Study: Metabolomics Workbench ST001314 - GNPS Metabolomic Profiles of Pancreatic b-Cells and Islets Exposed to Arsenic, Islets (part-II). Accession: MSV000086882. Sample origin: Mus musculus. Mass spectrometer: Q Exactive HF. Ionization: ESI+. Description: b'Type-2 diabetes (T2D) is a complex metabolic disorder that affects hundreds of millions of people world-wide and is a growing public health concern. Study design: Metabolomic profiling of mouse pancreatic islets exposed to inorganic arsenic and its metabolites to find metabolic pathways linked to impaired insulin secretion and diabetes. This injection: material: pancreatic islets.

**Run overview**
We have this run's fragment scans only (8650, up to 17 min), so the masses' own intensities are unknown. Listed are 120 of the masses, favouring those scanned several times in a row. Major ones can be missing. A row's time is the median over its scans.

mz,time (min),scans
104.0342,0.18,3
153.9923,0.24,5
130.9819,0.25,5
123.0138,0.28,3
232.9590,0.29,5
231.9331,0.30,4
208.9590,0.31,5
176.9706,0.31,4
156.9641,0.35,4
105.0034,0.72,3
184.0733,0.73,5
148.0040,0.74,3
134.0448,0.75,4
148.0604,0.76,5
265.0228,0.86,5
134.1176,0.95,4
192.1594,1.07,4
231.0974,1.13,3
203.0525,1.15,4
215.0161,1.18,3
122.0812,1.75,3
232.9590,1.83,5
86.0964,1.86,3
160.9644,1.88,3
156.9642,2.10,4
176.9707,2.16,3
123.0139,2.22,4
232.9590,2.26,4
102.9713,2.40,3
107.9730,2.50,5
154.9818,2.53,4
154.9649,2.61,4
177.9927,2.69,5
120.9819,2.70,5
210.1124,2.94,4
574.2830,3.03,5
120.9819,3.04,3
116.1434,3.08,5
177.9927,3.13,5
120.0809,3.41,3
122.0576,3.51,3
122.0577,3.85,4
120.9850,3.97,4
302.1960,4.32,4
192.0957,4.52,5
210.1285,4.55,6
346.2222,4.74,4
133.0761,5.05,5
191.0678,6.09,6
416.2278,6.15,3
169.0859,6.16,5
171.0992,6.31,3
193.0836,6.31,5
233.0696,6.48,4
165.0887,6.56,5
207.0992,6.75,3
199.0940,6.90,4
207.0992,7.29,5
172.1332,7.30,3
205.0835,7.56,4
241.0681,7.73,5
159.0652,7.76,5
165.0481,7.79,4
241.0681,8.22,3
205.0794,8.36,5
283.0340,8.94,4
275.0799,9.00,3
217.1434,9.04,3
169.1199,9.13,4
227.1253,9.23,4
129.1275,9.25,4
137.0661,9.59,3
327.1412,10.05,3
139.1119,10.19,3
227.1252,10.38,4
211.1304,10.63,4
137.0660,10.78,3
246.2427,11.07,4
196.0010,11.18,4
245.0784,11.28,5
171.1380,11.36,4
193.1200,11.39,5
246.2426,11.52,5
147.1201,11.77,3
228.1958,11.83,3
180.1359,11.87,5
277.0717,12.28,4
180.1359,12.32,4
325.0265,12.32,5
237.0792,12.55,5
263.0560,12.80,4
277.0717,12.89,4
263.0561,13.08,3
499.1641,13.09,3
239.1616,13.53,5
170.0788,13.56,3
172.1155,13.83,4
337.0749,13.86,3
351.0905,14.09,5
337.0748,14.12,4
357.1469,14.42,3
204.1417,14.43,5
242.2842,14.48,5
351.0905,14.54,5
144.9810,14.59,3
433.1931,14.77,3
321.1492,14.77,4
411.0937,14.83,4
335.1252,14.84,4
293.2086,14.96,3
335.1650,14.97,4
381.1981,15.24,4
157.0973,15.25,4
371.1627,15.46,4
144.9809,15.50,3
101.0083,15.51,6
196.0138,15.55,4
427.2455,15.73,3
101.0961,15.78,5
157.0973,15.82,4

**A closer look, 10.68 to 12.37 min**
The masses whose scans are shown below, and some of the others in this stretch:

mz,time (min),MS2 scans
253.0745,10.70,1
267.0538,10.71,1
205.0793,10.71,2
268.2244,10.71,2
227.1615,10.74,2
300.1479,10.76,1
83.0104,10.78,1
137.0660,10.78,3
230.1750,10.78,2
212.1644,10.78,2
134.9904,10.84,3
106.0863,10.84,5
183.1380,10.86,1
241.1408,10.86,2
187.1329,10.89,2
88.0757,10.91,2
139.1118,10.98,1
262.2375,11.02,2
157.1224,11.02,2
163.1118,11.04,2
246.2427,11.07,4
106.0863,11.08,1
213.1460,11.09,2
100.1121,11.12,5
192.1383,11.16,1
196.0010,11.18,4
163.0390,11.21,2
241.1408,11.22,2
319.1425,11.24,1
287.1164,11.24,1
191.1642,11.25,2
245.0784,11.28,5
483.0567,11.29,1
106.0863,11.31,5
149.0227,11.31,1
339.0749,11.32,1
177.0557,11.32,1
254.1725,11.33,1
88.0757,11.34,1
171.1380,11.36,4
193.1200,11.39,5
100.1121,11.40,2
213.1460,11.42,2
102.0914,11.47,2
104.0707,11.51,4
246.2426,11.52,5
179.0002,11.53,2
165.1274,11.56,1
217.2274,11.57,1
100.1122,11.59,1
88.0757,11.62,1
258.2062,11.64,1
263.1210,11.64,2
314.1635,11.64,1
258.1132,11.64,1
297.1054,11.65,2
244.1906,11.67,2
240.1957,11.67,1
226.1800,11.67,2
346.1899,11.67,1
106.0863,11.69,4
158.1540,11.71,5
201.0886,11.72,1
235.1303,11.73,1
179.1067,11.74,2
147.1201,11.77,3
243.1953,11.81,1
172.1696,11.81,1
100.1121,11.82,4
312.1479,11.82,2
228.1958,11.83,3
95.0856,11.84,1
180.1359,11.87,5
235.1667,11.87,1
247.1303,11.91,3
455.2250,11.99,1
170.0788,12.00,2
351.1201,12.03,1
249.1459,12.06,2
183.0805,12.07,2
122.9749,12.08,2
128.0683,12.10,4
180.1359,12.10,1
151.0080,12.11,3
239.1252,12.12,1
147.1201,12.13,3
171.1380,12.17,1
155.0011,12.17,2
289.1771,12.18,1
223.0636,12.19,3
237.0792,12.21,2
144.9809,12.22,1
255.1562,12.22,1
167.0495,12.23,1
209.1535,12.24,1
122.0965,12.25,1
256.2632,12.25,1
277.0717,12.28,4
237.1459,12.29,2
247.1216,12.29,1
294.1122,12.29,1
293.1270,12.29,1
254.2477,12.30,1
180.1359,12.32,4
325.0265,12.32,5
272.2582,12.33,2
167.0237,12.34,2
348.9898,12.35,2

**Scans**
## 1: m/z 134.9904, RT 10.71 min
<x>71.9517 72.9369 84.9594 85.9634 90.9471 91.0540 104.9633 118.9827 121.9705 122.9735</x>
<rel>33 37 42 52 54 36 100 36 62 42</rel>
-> Likely inorganic or metal-containing ion.

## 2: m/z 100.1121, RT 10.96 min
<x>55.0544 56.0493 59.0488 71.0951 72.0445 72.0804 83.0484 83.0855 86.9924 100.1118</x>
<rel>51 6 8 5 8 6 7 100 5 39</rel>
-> The ion is C6H14N+. Likely class: Organonitrogen compounds.
Fragment ions:
- 100.1118 = C6H14N+ precursor
- 83.0855 = C6H11+ (loss of NH3)
- 72.0804 = C4H10N+ (loss of C2H4)
- 56.0493 = C3H6N+ (loss of C3H8)
- 55.0544 = C4H7+ (loss of C2H7N)

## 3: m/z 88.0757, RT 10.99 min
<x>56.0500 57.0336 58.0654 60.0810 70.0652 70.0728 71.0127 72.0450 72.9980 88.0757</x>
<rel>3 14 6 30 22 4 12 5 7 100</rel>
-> Likely formula C4H9NO ([M+H]+, ion C4H10NO+).
Possible structures for C4H9NO [M+H]+ (probability):
- Dimethylacetamide, CC(=O)N(C)C, p=0.31
- Isobutyramide, CC(C)C(N)=O, p=0.06
- something else, p=0.63
Fragment ions:
- 88.0757 = C4H10NO+ precursor
- 72.0450 = C3H6NO+ (loss of CH4)
- 70.0652 = C4H8N+ (loss of H2O)
- 60.0810 = C3H10N+ (loss of CO)
- 58.0654 = C3H8N+ (loss of CH2O)
- 57.0336 = C3H5O+ (loss of CH5N)
- 56.0500 = C3H6N+ (loss of CH4O)

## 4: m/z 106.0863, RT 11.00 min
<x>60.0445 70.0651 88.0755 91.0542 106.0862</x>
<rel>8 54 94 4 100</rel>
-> The ion is C4H12NO2+. Likely class: Organonitrogen compounds.
Fragment ions:
- 106.0862 = C4H12NO2+ precursor
- 88.0755 = C4H10NO+ (loss of H2O)
- 70.0651 = C4H8N+ (loss of 2 H2O)
- 60.0445 = C2H6NO+ (loss of C2H6O)

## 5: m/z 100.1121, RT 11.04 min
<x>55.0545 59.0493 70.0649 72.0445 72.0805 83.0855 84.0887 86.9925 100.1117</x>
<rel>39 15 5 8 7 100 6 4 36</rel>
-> The ion is C6H14N+. Likely class: Organonitrogen compounds.
Fragment ions:
- 100.1117 = C6H14N+ precursor
- 83.0855 = C6H11+ (loss of NH3)
- 72.0805 = C4H10N+ (loss of C2H4)
- 70.0649 = C4H8N+ (loss of C2H6)
- 55.0545 = C4H7+ (loss of C2H7N)

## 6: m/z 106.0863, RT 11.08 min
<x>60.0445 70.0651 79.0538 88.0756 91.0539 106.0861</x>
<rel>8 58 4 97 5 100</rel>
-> The ion is C4H12NO2+.
Fragment ions:
- 106.0861 = C4H12NO2+ precursor
- 88.0756 = C4H10NO+ (loss of H2O)
- 70.0651 = C4H8N+ (loss of 2 H2O)
- 60.0445 = C2H6NO+ (loss of C2H6O)

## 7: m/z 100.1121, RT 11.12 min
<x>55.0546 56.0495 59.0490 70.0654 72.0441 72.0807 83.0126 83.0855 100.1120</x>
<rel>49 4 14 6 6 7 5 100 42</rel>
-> The ion is C6H14N+. Likely class: Organonitrogen compounds.
Fragment ions:
- 100.1120 = C6H14N+ precursor
- 83.0855 = C6H11+ (loss of NH3)
- 72.0807 = C4H10N+ (loss of C2H4)
- 70.0654 = C4H8N+ (loss of C2H6)
- 56.0495 = C3H6N+ (loss of C3H8)
- 55.0546 = C4H7+ (loss of C2H7N)

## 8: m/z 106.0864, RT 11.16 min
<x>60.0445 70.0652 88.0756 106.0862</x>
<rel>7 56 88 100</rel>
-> The ion is C4H12NO2+. Likely class: Organonitrogen compounds.
Fragment ions:
- 106.0862 = C4H12NO2+ precursor
- 88.0756 = C4H10NO+ (loss of H2O)
- 70.0652 = C4H8N+ (loss of 2 H2O)
- 60.0445 = C2H6NO+ (loss of C2H6O)

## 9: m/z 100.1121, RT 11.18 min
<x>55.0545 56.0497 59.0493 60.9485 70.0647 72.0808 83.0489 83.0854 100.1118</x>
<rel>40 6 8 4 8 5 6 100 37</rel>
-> The ion is C6H14N+. Likely class: Organonitrogen compounds.
Fragment ions:
- 100.1118 = C6H14N+ precursor
- 83.0854 = C6H11+ (loss of NH3)
- 72.0808 = C4H10N+ (loss of C2H4)
- 70.0647 = C4H8N+ (loss of C2H6)
- 56.0497 = C3H6N+ (loss of C3H8)
- 55.0545 = C4H7+ (loss of C2H7N)

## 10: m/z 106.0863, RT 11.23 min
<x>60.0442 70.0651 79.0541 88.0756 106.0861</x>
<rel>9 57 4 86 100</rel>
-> The ion is C4H12NO2+. Likely class: Organonitrogen compounds.
Fragment ions:
- 106.0861 = C4H12NO2+ precursor
- 88.0756 = C4H10NO+ (loss of H2O)
- 70.0651 = C4H8N+ (loss of 2 H2O)
- 60.0442 = C2H6NO+ (loss of C2H6O)

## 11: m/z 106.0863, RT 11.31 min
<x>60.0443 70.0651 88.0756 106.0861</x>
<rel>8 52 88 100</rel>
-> Best structure, with high confidence: Diethanolamine, OCCNCCO (C4H11NO2, [M+H]+). Likely class: Organonitrogen compounds.
Possible structures for C4H11NO2 [M+H]+ (probability):
- Diethanolamine, OCCNCCO, p=0.92
- something else, p=0.08
Fragment ions:
- 106.0861 = C4H12NO2+ precursor
- 88.0756 = C4H10NO+ (loss of H2O)
- 70.0651 = C4H8N+ (loss of 2 H2O)
- 60.0443 = C2H6NO+ (loss of C2H6O)

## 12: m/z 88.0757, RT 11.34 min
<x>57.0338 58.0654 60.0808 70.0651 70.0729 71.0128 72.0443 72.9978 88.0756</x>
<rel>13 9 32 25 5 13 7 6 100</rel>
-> Likely formula C4H9NO ([M+H]+, ion C4H10NO+).
Possible structures for C4H9NO [M+H]+ (probability):
- Dimethylacetamide, CC(=O)N(C)C, p=0.31
- Isobutyramide, CC(C)C(N)=O, p=0.06
- something else, p=0.63
Fragment ions:
- 88.0756 = C4H10NO+ precursor
- 72.0443 = C3H6NO+ (loss of CH4)
- 70.0651 = C4H8N+ (loss of H2O)
- 60.0808 = C3H10N+ (loss of CO)
- 58.0654 = C3H8N+ (loss of CH2O)
- 57.0338 = C3H5O+ (loss of CH5N)

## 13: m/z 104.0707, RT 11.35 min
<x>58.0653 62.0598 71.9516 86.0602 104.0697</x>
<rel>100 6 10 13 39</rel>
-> Likely formula C4H9NO2 ([M+H]+, ion C4H10NO2+).
Possible structures for C4H9NO2 [M+H]+ (probability):
- 3-amino-1-hydroxybutan-2-one, CC(N)C(=O)CO, p=0.08
- 1-hydroxy-1-(methylamino)propan-2-one, CNC(O)C(C)=O, p=0.04
- something else, p=0.88
Fragment ions:
- 104.0697 = C4H10NO2+ precursor
- 86.0602 = C4H8NO+ (loss of H2O)
- 62.0598 = C2H8NO+ (loss of C2H2O)
- 58.0653 = C3H8N+ (loss of CH2O2)

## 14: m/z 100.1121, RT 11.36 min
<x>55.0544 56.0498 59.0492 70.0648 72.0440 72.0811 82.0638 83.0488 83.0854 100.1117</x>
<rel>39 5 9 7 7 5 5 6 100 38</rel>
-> The ion is C6H14N+. Likely class: Organonitrogen compounds.
Fragment ions:
- 100.1117 = C6H14N+ precursor
- 83.0854 = C6H11+ (loss of NH3)
- 72.0811 = C4H10N+ (loss of C2H4)
- 70.0648 = C4H8N+ (loss of C2H6)
- 56.0498 = C3H6N+ (loss of C3H8)
- 55.0544 = C4H7+ (loss of C2H7N)

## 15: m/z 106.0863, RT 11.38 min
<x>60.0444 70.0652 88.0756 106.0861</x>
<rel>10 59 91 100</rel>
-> Best structure, with high confidence: Diethanolamine, OCCNCCO (C4H11NO2, [M+H]+). Likely class: Organonitrogen compounds.
Possible structures for C4H11NO2 [M+H]+ (probability):
- Diethanolamine, OCCNCCO, p=0.92
- something else, p=0.08
Fragment ions:
- 106.0861 = C4H12NO2+ precursor
- 88.0756 = C4H10NO+ (loss of H2O)
- 70.0652 = C4H8N+ (loss of 2 H2O)
- 60.0444 = C2H6NO+ (loss of C2H6O)

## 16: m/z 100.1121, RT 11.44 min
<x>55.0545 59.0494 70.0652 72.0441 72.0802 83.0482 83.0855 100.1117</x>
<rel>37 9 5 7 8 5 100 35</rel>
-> The ion is C6H14N+. Likely class: Organonitrogen compounds.
Fragment ions:
- 100.1117 = C6H14N+ precursor
- 83.0855 = C6H11+ (loss of NH3)
- 72.0802 = C4H10N+ (loss of C2H4)
- 70.0652 = C4H8N+ (loss of C2H6)
- 55.0545 = C4H7+ (loss of C2H7N)

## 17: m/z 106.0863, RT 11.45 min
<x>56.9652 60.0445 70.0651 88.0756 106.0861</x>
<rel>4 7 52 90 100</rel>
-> Best structure, with high confidence: Diethanolamine, OCCNCCO (C4H11NO2, [M+H]+). Likely class: Organonitrogen compounds.
Possible structures for C4H11NO2 [M+H]+ (probability):
- Diethanolamine, OCCNCCO, p=0.92
- something else, p=0.08
Fragment ions:
- 106.0861 = C4H12NO2+ precursor
- 88.0756 = C4H10NO+ (loss of H2O)
- 70.0651 = C4H8N+ (loss of 2 H2O)
- 60.0445 = C2H6NO+ (loss of C2H6O)

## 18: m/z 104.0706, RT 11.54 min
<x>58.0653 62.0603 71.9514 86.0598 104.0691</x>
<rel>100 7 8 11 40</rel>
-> Likely formula C4H9NO2 ([M+H]+, ion C4H10NO2+).
Possible structures for C4H9NO2 [M+H]+ (probability):
- 3-amino-1-hydroxybutan-2-one, CC(N)C(=O)CO, p=0.14
- 1-amino-1-hydroxybutan-2-one, CCC(=O)C(N)O, p=0.04
- N-Ethylglycine, CCNCC(=O)O, p=0.03
- something else, p=0.79
Fragment ions:
- 86.0598 = C4H8NO+ (loss of H2O)
- 62.0603 = C2H8NO+ (loss of C2H2O)
- 58.0653 = C3H8N+ (loss of CH2O2)

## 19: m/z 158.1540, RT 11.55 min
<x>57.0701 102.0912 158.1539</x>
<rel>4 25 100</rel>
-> Likely formula C9H19NO ([M+H]+, ion C9H20NO+).
Fragment ions:
- 158.1539 = C9H20NO+ precursor
- 102.0912 = C5H12NO+ (loss of C4H8)
- 57.0701 = C4H9+ (loss of C5H11NO)

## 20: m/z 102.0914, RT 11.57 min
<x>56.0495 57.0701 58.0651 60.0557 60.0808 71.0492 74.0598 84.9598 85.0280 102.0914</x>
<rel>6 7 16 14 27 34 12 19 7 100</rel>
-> The ion is C5H12NO+.
Fragment ions:
- 102.0914 = C5H12NO+ precursor
- 74.0598 = C3H8NO+ (loss of C2H4)
- 71.0492 = C4H7O+ (loss of CH5N)
- 60.0808 = C3H10N+ (loss of C2H2O)
- 58.0651 = C3H8N+ (loss of C2H4O)
- 57.0701 = C4H9+ (loss of CH3NO)
- 56.0495 = C3H6N+ (loss of C2H6O)

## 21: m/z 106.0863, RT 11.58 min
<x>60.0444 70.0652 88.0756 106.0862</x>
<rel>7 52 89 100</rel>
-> Best structure, with high confidence: Diethanolamine, OCCNCCO (C4H11NO2, [M+H]+). Likely class: Organonitrogen compounds.
Possible structures for C4H11NO2 [M+H]+ (probability):
- Diethanolamine, OCCNCCO, p=0.92
- something else, p=0.08
Fragment ions:
- 106.0862 = C4H12NO2+ precursor
- 88.0756 = C4H10NO+ (loss of H2O)
- 70.0652 = C4H8N+ (loss of 2 H2O)
- 60.0444 = C2H6NO+ (loss of C2H6O)

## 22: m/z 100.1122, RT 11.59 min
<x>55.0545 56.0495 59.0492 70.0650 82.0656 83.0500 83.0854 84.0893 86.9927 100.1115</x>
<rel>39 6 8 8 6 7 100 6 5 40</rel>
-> The ion is C6H14N+. Likely class: Organonitrogen compounds.
Fragment ions:
- 100.1115 = C6H14N+ precursor
- 83.0854 = C6H11+ (loss of NH3)
- 70.0650 = C4H8N+ (loss of C2H6)
- 56.0495 = C3H6N+ (loss of C3H8)
- 55.0545 = C4H7+ (loss of C2H7N)

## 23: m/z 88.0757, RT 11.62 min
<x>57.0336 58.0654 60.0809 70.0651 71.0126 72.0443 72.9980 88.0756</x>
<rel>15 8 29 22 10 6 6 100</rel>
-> The ion is C4H10NO+.
Fragment ions:
- 88.0756 = C4H10NO+ precursor
- 72.0443 = C3H6NO+ (loss of CH4)
- 70.0651 = C4H8N+ (loss of H2O)
- 60.0809 = C3H10N+ (loss of CO)
- 58.0654 = C3H8N+ (loss of CH2O)
- 57.0336 = C3H5O+ (loss of CH5N)

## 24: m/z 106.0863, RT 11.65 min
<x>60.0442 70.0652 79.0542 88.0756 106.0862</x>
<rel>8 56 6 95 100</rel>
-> Best structure, with high confidence: Diethanolamine, OCCNCCO (C4H11NO2, [M+H]+). Likely class: Organonitrogen compounds.
Possible structures for C4H11NO2 [M+H]+ (probability):
- Diethanolamine, OCCNCCO, p=0.92
- something else, p=0.08
Fragment ions:
- 106.0862 = C4H12NO2+ precursor
- 88.0756 = C4H10NO+ (loss of H2O)
- 70.0652 = C4H8N+ (loss of 2 H2O)
- 60.0442 = C2H6NO+ (loss of C2H6O)

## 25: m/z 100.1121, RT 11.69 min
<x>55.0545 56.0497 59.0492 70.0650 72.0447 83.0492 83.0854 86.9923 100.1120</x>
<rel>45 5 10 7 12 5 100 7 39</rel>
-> The ion is C6H14N+. Likely class: Organonitrogen compounds.
Fragment ions:
- 100.1120 = C6H14N+ precursor
- 83.0854 = C6H11+ (loss of NH3)
- 70.0650 = C4H8N+ (loss of C2H6)
- 56.0497 = C3H6N+ (loss of C3H8)
- 55.0545 = C4H7+ (loss of C2H7N)

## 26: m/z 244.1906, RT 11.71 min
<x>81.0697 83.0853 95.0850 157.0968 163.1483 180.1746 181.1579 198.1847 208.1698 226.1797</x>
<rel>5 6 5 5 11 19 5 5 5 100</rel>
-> Likely formula C13H25NO3 ([M+H]+, ion C13H26NO3+).
Possible structures for C13H25NO3 [M+H]+ (probability):
- 13-amino-13-oxotridecanoic acid, NC(=O)CCCCCCCCCCCC(=O)O (in silico), p=0.21
- something else, p=0.79
Fragment ions:
- 226.1797 = C13H24NO2+ (loss of H2O)
- 208.1698 = C13H22NO+ (loss of 2 H2O)
- 198.1847 = C12H24NO+ (loss of CH2O2)
- 181.1579 = C12H21O+ (loss of CH5NO2)
- 180.1746 = C12H22N+ (loss of CH2O2 + H2O)
- 163.1483 = C12H19+
- 95.0850 = C7H11+ (loss of C6H15NO3)
- 83.0853 = C6H11+ (loss of C7H15NO3)
- 81.0697 = C6H9+ (loss of C7H17NO3)

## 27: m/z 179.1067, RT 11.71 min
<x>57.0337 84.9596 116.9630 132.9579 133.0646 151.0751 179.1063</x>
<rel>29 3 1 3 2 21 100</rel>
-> Likely formula C11H14O2 ([M+H]+, ion C11H15O2+).
Possible structures for C11H14O2 [M+H]+ (probability):
- 1-(4-ethoxyphenyl)propan-1-one, CCOc1ccc(C(=O)CC)cc1, p=0.20
- something else, p=0.80
Fragment ions:
- 179.1063 = C11H15O2+ precursor
- 151.0751 = C9H11O2+ (loss of C2H4)
- 133.0646 = C9H9O+ (loss of C2H6O)
- 57.0337 = C3H5O+ (loss of C8H10O)

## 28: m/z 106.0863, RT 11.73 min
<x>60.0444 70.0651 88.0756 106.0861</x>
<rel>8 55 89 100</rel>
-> The ion is C4H12NO2+.
Fragment ions:
- 106.0861 = C4H12NO2+ precursor
- 88.0756 = C4H10NO+ (loss of H2O)
- 70.0651 = C4H8N+ (loss of 2 H2O)
- 60.0444 = C2H6NO+ (loss of C2H6O)

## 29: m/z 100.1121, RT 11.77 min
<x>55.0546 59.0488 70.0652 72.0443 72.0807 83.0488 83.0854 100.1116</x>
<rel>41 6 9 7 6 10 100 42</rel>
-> The ion is C6H14N+. Likely class: Organonitrogen compounds.
Fragment ions:
- 100.1116 = C6H14N+ precursor
- 83.0854 = C6H11+ (loss of NH3)
- 72.0807 = C4H10N+ (loss of C2H4)
- 70.0652 = C4H8N+ (loss of C2H6)
- 55.0546 = C4H7+ (loss of C2H7N)

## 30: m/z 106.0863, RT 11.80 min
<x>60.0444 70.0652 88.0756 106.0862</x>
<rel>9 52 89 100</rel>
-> Best structure, with high confidence: Diethanolamine, OCCNCCO (C4H11NO2, [M+H]+). Likely class: Organonitrogen compounds.
Possible structures for C4H11NO2 [M+H]+ (probability):
- Diethanolamine, OCCNCCO, p=0.92
- something else, p=0.08
Fragment ions:
- 106.0862 = C4H12NO2+ precursor
- 88.0756 = C4H10NO+ (loss of H2O)
- 70.0652 = C4H8N+ (loss of 2 H2O)
- 60.0444 = C2H6NO+ (loss of C2H6O)

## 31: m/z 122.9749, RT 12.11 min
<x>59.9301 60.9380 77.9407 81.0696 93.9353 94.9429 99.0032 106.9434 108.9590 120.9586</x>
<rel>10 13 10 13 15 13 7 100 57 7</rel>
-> Likely inorganic or metal-containing ion.

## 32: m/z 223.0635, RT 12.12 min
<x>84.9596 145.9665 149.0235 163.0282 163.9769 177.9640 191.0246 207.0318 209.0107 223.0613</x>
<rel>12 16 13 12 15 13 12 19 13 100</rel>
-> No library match. Formula: undetermined.

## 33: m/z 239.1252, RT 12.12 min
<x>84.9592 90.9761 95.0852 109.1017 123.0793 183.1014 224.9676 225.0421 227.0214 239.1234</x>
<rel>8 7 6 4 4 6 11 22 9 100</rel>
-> Likely metal adduct ion.

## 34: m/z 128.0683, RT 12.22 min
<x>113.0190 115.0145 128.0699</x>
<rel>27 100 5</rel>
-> The ion is C4H11NNaO2+. This ion alone may not settle the call. Much of the strong signal is not assigned to this ion.

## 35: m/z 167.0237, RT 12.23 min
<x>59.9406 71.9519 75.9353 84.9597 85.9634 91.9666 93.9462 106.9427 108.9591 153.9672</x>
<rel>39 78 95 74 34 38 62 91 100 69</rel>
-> Likely inorganic or metal-containing ion.

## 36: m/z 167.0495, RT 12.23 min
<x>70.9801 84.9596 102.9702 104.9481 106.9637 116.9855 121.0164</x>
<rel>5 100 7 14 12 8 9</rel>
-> Reads as calcium adduct ion (CaC6H11N2O+).

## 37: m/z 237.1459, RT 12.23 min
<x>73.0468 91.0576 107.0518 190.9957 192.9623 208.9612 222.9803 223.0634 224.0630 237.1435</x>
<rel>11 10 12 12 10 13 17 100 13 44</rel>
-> Likely siloxane background ion.

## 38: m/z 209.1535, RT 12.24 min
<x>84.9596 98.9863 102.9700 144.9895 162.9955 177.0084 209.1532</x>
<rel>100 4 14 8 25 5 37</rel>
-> Best ion formula, uncertain: C13H21O2+. The call may need more than this one scan. Much of the strong signal is not assigned to this ion.

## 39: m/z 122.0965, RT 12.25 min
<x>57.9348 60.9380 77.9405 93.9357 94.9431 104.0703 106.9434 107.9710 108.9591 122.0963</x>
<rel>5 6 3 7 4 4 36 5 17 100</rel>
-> Best ion formula, uncertain: C8H12N+. The call may need more than this one scan.

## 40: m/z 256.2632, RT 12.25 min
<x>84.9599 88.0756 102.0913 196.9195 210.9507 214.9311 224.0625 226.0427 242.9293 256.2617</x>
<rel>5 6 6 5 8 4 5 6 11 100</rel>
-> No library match. Formula: undetermined.

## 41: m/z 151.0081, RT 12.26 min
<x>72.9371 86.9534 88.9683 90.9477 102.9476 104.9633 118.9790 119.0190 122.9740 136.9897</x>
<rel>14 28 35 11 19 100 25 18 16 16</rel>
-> Likely inorganic or metal-containing ion.

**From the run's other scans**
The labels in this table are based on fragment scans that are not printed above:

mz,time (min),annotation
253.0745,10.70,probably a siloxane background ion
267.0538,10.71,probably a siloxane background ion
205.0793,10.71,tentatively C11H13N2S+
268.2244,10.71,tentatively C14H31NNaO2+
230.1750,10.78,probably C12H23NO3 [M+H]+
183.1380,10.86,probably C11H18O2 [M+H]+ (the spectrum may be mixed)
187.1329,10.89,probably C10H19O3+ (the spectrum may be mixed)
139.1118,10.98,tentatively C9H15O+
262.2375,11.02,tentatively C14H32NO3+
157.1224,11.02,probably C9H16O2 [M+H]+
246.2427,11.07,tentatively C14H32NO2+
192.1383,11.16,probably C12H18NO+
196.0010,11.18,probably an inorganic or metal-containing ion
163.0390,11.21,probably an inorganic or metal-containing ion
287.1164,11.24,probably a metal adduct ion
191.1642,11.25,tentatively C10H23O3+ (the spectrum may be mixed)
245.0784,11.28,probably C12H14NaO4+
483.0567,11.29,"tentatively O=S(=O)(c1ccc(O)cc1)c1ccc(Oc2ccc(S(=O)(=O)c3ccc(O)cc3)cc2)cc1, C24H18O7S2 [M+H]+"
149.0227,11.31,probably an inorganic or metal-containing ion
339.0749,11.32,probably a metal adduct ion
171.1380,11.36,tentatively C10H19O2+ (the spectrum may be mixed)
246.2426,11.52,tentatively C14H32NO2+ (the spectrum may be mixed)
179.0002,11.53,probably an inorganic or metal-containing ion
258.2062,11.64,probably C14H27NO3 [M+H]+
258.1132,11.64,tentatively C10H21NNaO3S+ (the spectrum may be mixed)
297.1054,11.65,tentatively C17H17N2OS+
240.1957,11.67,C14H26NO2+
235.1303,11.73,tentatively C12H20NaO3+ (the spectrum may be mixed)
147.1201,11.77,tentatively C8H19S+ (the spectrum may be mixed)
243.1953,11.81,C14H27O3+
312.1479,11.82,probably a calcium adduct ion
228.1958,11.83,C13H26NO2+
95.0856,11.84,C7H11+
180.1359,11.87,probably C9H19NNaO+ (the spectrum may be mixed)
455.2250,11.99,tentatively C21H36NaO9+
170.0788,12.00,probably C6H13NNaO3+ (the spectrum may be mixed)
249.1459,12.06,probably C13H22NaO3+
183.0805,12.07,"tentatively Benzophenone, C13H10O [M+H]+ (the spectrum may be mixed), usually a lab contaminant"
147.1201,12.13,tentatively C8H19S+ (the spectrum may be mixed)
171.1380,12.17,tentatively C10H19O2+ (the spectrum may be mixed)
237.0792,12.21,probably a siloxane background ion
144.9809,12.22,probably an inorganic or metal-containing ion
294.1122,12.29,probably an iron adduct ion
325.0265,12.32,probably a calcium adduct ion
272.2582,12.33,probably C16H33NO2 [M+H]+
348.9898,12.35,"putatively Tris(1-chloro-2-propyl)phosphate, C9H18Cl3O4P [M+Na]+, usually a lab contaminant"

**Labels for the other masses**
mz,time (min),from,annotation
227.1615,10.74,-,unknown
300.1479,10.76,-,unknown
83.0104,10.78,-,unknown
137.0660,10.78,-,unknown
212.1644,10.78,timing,probably [M+H-H2O]+ of the molecule that gives 230.1750 (C12H23NO3)
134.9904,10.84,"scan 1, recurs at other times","probably an inorganic or metal-containing ion (perhaps background, or a peak's tail)"
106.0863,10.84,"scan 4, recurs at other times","C4H12NO2+ (perhaps background, or a peak's tail)"
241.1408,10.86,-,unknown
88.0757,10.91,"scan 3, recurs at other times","probably C4H9NO [M+H]+ (perhaps background, or a peak's tail)"
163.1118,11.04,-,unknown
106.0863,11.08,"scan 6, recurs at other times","C4H12NO2+ (perhaps background, or a peak's tail)"
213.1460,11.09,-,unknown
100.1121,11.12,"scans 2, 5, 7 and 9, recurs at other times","C6H14N+ (perhaps background, or a peak's tail)"
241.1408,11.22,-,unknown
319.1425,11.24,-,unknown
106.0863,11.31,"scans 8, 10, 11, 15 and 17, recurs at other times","Diethanolamine, C4H11NO2 [M+H]+, usually a lab contaminant (perhaps background, or a peak's tail)"
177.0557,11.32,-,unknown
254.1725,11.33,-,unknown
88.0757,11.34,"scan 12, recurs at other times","probably C4H9NO [M+H]+ (perhaps background, or a peak's tail)"
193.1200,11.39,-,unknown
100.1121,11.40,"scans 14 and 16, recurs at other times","C6H14N+ (perhaps background, or a peak's tail)"
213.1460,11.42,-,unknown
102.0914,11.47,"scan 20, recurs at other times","C5H12NO+ (perhaps background, or a peak's tail)"
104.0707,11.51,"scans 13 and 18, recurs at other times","probably C4H9NO2 [M+H]+ (perhaps background, or a peak's tail)"
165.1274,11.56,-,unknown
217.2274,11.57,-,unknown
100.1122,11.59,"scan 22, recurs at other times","C6H14N+ (perhaps background, or a peak's tail)"
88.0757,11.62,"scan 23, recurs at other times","C4H10NO+ (perhaps background, or a peak's tail)"
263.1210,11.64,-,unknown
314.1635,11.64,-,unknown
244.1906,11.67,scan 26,probably C13H25NO3 [M+H]+
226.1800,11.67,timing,probably [M+H-H2O]+ of the molecule that gives 244.1906 (C13H25NO3)
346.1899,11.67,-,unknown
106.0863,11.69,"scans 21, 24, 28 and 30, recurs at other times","Diethanolamine, C4H11NO2 [M+H]+, usually a lab contaminant (perhaps background, or a peak's tail)"
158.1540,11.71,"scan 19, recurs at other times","probably C9H19NO [M+H]+ (perhaps background, or a peak's tail)"
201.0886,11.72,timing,probably [M+Na]+ of the molecule that gives 179.1067 (C11H14O2)
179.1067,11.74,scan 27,probably C11H14O2 [M+H]+
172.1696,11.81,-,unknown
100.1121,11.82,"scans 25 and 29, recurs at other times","C6H14N+ (perhaps background, or a peak's tail)"
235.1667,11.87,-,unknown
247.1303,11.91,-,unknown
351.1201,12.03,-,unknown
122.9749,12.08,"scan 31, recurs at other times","probably an inorganic or metal-containing ion (perhaps background, or a peak's tail)"
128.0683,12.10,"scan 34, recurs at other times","probably C4H11NNaO2+ (the spectrum may be mixed) (perhaps background, or a peak's tail)"
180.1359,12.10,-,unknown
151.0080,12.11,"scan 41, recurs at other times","probably an inorganic or metal-containing ion (perhaps background, or a peak's tail)"
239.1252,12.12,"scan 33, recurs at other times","probably a metal adduct ion (perhaps background, or a peak's tail)"
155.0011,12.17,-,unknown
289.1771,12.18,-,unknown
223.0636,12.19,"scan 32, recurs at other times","unknown (perhaps background, or a peak's tail)"
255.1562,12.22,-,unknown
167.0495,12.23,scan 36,probably a calcium adduct ion
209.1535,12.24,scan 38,tentatively C13H21O2+ (the spectrum may be mixed)
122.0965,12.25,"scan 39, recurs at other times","tentatively C8H12N+ (perhaps background, or a peak's tail)"
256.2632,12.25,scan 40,unknown
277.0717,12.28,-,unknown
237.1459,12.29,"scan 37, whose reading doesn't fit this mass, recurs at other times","unknown (perhaps background, or a peak's tail)"
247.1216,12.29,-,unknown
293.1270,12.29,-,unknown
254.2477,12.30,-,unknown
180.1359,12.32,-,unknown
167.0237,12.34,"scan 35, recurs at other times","probably an inorganic or metal-containing ion (perhaps background, or a peak's tail)"

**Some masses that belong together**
- At 10.78 min, 2 masses probably come from one molecule, C12H23NO3: 230.1750 [M+H]+ and 212.1644 [M+H-H2O]+.
- At 11.67 min, 2 masses probably come from one molecule, C13H25NO3: 244.1906 [M+H]+ and 226.1800 [M+H-H2O]+.
- At 11.74 min, 2 masses probably come from one molecule, C11H14O2: 179.1067 [M+H]+ and 201.0886 [M+Na]+.